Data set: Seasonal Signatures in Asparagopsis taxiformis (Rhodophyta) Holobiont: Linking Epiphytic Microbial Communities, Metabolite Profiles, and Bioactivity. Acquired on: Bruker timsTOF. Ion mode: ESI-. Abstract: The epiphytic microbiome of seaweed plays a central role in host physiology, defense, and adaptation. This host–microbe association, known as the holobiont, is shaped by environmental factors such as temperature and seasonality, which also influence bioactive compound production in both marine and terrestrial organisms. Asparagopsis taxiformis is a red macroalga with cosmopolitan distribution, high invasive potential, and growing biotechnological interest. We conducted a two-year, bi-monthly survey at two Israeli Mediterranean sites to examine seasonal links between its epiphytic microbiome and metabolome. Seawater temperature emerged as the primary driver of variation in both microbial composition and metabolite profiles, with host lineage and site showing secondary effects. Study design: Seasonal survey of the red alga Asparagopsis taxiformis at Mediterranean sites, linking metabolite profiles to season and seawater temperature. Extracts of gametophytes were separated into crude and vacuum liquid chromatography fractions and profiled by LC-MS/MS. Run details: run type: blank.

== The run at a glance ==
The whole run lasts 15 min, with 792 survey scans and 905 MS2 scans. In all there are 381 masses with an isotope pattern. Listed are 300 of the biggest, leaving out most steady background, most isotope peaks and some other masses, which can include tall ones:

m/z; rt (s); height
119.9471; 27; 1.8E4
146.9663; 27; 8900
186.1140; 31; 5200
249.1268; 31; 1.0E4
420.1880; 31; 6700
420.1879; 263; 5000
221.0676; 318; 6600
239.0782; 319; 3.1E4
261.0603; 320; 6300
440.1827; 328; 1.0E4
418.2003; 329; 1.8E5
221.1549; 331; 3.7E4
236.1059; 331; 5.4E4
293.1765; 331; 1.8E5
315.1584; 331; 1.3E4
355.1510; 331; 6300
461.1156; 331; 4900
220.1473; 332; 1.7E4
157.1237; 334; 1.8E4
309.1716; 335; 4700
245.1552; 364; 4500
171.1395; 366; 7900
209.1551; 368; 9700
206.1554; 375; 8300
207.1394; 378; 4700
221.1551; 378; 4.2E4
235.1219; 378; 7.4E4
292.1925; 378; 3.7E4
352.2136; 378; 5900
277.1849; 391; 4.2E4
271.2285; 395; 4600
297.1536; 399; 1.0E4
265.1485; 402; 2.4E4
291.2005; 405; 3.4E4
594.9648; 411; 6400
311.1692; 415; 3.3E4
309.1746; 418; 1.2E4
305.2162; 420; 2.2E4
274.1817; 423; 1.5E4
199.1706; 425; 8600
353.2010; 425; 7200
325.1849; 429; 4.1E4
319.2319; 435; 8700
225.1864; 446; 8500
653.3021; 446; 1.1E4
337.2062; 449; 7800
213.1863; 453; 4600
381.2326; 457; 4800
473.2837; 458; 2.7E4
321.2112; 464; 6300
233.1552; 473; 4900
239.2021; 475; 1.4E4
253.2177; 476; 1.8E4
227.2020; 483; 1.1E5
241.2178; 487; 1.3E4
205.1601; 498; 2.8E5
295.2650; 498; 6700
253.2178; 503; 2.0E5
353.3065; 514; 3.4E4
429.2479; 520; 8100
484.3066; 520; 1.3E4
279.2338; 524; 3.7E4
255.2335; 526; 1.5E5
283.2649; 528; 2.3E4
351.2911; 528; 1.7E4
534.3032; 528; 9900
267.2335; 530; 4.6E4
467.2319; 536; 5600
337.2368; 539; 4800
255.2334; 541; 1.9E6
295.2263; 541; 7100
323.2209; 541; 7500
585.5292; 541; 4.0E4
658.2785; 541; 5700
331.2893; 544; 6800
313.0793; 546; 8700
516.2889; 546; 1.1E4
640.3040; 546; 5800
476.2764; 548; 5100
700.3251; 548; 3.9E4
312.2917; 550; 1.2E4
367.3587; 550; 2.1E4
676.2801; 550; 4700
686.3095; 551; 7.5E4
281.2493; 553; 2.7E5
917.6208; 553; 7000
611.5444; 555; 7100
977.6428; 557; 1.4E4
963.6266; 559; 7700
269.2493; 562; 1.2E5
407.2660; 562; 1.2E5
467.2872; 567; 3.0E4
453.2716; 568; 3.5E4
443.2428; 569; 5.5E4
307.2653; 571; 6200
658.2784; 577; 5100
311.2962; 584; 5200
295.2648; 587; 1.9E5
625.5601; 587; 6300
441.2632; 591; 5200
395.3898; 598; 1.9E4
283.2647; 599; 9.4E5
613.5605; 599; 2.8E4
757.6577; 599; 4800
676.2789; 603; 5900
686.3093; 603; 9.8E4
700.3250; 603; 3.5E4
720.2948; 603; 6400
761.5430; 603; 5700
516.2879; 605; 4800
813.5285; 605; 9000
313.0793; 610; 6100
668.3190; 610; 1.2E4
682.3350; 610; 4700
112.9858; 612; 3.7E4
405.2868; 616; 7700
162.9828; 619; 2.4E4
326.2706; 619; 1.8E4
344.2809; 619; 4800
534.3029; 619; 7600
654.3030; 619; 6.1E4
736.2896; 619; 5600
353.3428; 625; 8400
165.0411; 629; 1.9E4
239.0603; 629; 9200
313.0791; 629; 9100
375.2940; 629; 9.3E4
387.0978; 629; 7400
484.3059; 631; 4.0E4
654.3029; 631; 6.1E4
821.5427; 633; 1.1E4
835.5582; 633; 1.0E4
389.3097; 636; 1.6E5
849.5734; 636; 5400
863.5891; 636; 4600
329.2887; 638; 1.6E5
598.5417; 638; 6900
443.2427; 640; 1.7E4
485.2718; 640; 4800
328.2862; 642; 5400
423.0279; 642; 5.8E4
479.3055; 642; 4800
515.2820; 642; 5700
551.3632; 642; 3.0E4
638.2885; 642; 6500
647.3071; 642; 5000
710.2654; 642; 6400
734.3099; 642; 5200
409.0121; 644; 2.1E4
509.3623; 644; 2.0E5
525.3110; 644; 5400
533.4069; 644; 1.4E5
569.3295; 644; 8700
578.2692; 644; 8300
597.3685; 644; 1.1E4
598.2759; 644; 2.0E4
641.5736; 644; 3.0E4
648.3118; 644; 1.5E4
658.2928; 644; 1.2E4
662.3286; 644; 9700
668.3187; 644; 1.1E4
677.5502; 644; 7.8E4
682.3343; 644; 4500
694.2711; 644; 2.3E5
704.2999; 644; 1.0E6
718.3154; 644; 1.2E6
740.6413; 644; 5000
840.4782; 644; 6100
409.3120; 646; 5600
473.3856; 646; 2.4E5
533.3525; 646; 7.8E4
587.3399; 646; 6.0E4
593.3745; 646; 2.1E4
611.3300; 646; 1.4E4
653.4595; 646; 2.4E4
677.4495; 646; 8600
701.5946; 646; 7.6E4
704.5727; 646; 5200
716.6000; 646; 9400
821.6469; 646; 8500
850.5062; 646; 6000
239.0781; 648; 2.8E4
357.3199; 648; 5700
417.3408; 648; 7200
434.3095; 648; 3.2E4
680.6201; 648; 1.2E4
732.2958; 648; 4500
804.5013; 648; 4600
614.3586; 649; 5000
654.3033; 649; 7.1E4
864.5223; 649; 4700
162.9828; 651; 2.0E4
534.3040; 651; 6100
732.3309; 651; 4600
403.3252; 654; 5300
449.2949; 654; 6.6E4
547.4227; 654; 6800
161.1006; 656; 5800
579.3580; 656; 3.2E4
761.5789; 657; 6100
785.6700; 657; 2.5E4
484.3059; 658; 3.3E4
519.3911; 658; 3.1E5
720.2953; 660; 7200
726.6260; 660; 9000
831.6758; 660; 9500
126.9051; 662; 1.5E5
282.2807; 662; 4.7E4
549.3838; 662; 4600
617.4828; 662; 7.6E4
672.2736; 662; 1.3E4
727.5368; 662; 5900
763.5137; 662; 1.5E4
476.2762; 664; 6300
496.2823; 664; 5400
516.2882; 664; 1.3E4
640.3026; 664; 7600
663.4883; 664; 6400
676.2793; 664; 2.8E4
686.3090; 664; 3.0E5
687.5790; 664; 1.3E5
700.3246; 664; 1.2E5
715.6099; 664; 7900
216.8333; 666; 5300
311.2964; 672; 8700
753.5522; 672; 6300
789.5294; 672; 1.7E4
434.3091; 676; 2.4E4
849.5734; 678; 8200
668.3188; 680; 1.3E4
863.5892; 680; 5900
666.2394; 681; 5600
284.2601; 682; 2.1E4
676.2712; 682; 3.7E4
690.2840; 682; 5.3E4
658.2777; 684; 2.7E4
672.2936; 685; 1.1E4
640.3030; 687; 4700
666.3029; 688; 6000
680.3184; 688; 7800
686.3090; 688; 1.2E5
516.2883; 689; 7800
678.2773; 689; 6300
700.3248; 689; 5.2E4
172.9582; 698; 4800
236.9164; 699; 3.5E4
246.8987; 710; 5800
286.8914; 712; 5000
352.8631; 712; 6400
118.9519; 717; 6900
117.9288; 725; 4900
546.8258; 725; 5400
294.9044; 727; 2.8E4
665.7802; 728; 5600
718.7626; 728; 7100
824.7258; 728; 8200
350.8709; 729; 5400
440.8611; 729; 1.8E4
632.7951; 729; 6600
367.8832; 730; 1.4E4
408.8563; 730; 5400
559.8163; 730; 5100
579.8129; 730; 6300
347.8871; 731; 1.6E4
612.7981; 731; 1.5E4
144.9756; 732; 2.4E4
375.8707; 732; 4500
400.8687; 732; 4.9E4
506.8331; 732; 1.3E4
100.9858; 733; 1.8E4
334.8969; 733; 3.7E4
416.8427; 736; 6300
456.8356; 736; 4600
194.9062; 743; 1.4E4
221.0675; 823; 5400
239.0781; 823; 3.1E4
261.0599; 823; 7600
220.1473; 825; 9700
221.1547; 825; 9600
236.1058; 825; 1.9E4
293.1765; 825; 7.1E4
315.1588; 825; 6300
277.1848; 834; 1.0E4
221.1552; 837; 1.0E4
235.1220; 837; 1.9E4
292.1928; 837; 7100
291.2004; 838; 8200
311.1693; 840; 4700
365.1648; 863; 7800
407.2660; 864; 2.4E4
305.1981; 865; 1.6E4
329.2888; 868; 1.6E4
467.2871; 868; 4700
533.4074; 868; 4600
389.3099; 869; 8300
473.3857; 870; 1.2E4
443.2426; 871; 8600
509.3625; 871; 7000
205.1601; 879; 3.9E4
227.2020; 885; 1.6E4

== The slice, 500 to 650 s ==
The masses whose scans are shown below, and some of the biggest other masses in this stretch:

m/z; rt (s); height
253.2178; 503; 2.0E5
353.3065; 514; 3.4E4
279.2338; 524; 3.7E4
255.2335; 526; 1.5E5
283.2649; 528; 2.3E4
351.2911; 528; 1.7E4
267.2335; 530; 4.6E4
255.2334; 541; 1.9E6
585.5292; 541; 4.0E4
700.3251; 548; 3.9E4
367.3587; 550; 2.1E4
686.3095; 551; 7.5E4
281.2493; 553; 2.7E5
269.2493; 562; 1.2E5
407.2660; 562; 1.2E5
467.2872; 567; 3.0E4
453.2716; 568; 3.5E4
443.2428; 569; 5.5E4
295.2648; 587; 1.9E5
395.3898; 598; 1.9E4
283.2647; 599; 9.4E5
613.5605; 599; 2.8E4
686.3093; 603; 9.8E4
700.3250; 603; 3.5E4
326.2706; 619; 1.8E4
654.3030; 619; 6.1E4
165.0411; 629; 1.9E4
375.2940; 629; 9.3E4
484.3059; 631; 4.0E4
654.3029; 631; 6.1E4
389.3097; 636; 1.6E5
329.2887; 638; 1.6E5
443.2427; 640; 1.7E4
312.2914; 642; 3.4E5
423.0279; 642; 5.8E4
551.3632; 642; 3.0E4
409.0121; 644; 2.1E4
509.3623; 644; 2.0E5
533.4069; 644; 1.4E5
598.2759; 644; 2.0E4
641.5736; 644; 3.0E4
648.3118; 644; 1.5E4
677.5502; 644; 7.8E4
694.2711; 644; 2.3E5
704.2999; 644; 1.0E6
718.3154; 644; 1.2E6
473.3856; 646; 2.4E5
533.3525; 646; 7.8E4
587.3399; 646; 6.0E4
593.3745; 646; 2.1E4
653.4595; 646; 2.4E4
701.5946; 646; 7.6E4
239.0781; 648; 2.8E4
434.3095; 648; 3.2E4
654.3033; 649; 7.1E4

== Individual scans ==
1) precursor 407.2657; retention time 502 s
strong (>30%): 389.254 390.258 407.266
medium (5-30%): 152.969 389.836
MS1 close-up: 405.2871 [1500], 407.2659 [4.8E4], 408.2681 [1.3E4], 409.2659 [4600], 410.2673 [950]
Tentative composition C20H39O8-. A better scan would help confirm this.
Peak formulas, by exact mass: m/z 389.254 C20H37O7- (loss of H2O) | m/z 407.266 precursor

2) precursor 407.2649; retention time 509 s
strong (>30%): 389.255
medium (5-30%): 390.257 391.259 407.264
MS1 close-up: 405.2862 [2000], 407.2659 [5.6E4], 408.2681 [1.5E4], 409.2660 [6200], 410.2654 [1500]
Tentative composition C20H39O8-. A better scan would help confirm this.
Peak formulas, by exact mass: m/z 389.255 C20H37O7- (loss of H2O) | m/z 407.264 precursor

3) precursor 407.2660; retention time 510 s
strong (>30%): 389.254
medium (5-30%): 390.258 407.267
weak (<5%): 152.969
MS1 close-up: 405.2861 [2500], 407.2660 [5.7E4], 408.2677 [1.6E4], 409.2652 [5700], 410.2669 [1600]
Tentative composition C20H39O8-. A better scan would help confirm this.
Peak formulas, by exact mass: m/z 389.254 C20H37O7- (loss of H2O) | m/z 407.267 precursor

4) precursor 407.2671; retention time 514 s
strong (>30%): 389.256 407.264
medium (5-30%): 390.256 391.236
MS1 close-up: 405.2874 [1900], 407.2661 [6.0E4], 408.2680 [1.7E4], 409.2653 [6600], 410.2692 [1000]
Tentative composition C20H39O8-. A better scan would help confirm this.
Peak formulas, by exact mass: m/z 389.256 C20H37O7- (loss of H2O) | m/z 407.264 precursor

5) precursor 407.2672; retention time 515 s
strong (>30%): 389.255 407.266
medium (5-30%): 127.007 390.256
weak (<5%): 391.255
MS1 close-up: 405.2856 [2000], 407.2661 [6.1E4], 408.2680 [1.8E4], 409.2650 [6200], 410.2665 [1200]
Tentative composition C20H39O8-. A better scan would help confirm this.
Peak formulas, by exact mass: m/z 389.255 C20H37O7- (loss of H2O) | m/z 407.266 precursor

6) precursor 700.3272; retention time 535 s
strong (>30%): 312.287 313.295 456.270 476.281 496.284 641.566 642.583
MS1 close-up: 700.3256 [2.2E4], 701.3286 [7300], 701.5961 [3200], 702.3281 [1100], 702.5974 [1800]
Best formula C37H44FN7O6 as [M-H]-; not identified further.

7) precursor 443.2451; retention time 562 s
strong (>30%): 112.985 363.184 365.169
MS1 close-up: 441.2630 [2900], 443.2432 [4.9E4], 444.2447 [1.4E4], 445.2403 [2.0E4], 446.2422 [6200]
Composition C26H35O6-; not identified further. A better scan would help confirm this. Much of the strong signal is not assigned to this ion.

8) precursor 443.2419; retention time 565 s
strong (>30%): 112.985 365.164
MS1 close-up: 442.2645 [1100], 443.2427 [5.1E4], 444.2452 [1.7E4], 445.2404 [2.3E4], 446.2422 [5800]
Tentative composition C20H40ClO8-. Another ion of the same compound would help confirm this. Much of the strong signal is not assigned to this ion.

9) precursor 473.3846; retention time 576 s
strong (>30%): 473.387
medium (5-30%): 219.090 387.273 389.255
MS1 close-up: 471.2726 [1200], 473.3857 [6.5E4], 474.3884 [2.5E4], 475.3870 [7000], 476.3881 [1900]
Tentative composition C27H53O6-. Another ion of the same compound would help confirm this.

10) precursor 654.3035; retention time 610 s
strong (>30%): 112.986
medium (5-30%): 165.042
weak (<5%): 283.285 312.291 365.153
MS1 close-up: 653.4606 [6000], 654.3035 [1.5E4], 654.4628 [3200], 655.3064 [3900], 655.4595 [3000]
Level 4: C33H40F3N7O4 | [M-H]-.
Peak formulas, by exact mass: m/z 112.986 C2F3O2-

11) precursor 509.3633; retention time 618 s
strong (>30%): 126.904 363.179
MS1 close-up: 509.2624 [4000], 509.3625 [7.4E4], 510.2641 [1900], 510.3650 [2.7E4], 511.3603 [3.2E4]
Tentative composition C27H54ClO6-. Another ion of the same compound would help confirm this. Much of the strong signal is not assigned to this ion.

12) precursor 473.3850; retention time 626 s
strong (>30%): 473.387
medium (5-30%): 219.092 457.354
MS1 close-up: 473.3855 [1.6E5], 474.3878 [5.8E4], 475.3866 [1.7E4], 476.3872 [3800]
Tentative composition C27H53O6-. A better scan would help confirm this.

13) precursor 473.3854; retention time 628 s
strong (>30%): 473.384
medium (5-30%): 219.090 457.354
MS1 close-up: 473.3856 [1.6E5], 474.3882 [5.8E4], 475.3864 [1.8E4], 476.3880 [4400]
Tentative composition C27H53O6-. A better scan would help confirm this.
Peak formulas, by exact mass: m/z 457.354 C26H49O6- (loss of CH4) | m/z 473.384 precursor

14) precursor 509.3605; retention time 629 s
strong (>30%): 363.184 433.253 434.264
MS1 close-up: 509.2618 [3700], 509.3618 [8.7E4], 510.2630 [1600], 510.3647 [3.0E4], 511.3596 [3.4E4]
Tentative composition C27H54ClO6-. Another ion of the same compound would help confirm this. Much of the strong signal is not assigned to this ion.

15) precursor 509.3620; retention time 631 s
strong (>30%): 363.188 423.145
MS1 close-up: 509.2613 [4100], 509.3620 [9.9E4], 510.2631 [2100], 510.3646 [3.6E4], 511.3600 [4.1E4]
Tentative composition C33H49O4-. A better scan would help confirm this. Much of the strong signal is not assigned to this ion.

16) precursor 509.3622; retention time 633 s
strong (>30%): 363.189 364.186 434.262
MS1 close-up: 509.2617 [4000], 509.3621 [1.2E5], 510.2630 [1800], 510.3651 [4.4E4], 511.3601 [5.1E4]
Tentative composition C27H54ClO6-. Another ion of the same compound would help confirm this. Much of the strong signal is not assigned to this ion.

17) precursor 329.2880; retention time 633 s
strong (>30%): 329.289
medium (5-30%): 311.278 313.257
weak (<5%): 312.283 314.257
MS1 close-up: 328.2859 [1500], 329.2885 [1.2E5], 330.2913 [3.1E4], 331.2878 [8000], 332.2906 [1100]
Tentative composition C19H38NO3-. What was isolated is the M+1 isotope of that ion.

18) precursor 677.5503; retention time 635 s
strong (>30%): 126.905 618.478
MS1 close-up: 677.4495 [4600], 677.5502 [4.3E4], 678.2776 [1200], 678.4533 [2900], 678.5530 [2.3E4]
Tentative composition C39H78ClO6-. Another ion of the same compound would help confirm this. Much of the strong signal is not assigned to this ion.

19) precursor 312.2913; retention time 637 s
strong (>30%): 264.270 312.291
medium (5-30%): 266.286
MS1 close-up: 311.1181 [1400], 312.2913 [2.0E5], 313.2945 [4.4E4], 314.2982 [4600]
Composition C19H38NO2-; not identified further.
Peak formulas, by exact mass: m/z 264.270 C18H34N- (loss of CH4O2) | m/z 266.286 C18H36N- (loss of CH2O2) | m/z 312.291 precursor

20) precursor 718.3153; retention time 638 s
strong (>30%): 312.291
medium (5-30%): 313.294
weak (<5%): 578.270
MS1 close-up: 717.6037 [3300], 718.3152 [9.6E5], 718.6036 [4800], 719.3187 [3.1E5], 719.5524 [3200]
Best formula C38H44F3N7O2S as [M-H]-; not identified further.

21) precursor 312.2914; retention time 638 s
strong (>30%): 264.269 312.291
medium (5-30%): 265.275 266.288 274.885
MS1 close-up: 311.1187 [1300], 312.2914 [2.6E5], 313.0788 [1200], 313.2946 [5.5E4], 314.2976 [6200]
Composition C19H38NO2-; not identified further. A better scan would help confirm this.
Peak formulas, by exact mass: m/z 264.269 C18H34N- (loss of CH4O2) | m/z 312.291 precursor

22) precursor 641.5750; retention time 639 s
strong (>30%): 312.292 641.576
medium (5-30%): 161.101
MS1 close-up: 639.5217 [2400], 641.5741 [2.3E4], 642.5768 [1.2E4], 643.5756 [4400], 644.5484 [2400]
Tentative composition C39H77O6-. A better scan would help confirm this.

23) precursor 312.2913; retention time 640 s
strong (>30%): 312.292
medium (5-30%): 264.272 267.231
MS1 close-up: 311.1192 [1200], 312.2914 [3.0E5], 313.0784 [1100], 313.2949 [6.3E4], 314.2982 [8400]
Tentative composition C19H38NO2-. A better scan would help confirm this.

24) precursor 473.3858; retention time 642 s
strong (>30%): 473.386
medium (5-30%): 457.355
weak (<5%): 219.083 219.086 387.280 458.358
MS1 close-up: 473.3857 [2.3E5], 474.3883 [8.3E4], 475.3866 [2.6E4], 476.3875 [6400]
Composition C27H53O6-; not identified further. A better scan would help confirm this.

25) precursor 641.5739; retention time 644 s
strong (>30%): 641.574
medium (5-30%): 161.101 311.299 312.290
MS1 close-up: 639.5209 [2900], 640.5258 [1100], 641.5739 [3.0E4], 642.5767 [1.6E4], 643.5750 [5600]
Tentative composition C39H77O6-. A better scan would help confirm this.

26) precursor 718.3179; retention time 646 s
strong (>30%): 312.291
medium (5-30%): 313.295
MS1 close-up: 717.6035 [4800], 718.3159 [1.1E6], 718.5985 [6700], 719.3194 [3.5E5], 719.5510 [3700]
Level 4: C37H43F2N7O6 | [M-H]-.

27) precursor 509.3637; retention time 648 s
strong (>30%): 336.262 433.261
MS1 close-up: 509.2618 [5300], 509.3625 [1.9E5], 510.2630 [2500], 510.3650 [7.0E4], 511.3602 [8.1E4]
Tentative composition C27H54ClO6-. Another ion of the same compound would help confirm this. Much of the strong signal is not assigned to this ion.

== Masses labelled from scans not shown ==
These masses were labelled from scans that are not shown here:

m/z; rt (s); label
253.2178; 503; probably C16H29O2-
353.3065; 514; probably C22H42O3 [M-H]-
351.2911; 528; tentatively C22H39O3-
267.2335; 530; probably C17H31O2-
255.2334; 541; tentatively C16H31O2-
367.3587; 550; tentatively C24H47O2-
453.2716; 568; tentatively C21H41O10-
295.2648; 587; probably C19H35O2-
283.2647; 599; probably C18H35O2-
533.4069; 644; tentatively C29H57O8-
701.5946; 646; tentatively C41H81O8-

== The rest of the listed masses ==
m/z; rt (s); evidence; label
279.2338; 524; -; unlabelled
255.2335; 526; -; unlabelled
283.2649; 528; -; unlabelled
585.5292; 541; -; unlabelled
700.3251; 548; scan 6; probably C37H44FN7O6 [M-H]-
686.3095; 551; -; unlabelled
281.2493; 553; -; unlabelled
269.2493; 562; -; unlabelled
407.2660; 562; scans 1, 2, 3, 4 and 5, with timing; probably [M-H]- of the molecule that gives 453.2716 (tentatively C20H40O8)
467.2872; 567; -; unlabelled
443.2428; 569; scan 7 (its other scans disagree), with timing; probably C26H35O6- (the spectrum may be mixed), though it may just be [M+Cl]- of the molecule that gives 453.2716 (tentatively C20H40O8)
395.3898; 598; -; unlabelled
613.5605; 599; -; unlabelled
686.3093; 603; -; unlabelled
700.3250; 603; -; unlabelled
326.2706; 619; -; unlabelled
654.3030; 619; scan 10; probably C33H40F3N7O4 [M-H]-
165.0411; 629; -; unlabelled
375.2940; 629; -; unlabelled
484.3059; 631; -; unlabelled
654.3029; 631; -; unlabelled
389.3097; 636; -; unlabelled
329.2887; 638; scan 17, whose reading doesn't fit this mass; unlabelled
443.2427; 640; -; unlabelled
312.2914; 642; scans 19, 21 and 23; C19H38NO2-
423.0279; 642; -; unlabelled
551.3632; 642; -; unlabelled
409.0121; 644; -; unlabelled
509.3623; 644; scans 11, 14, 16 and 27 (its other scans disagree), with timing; probably [M+Cl]- of the molecule that gives 533.4069 (tentatively C27H54O6)
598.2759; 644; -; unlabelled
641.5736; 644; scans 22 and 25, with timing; probably [M-H]- of the molecule that gives 701.5946 (tentatively C39H78O6)
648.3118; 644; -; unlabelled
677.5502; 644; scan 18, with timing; probably [M+Cl]- of the molecule that gives 701.5946 (tentatively C39H78O6)
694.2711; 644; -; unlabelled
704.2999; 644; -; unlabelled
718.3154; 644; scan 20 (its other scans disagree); probably C38H44F3N7O2S [M-H]-
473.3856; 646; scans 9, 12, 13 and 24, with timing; probably [M-H]- of the molecule that gives 533.4069 (tentatively C27H54O6)
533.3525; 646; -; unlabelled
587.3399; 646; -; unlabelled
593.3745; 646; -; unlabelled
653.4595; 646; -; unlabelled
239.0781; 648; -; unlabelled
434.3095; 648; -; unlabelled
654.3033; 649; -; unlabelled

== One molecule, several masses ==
- At 568 s, 2 masses probably come from one molecule, C20H40O8: 453.2716 [M+HCOO]- and 407.2660 [M-H]-.
- At 644 s, 3 masses probably come from one molecule, C27H54O6: 533.4069 [M+CH3COO]-, 473.3856 [M-H]- and 509.3623 [M+Cl]-.
- At 646 s, 3 masses probably come from one molecule, C39H78O6: 701.5946 [M+CH3COO]-, 641.5736 [M-H]- and 677.5502 [M+Cl]-.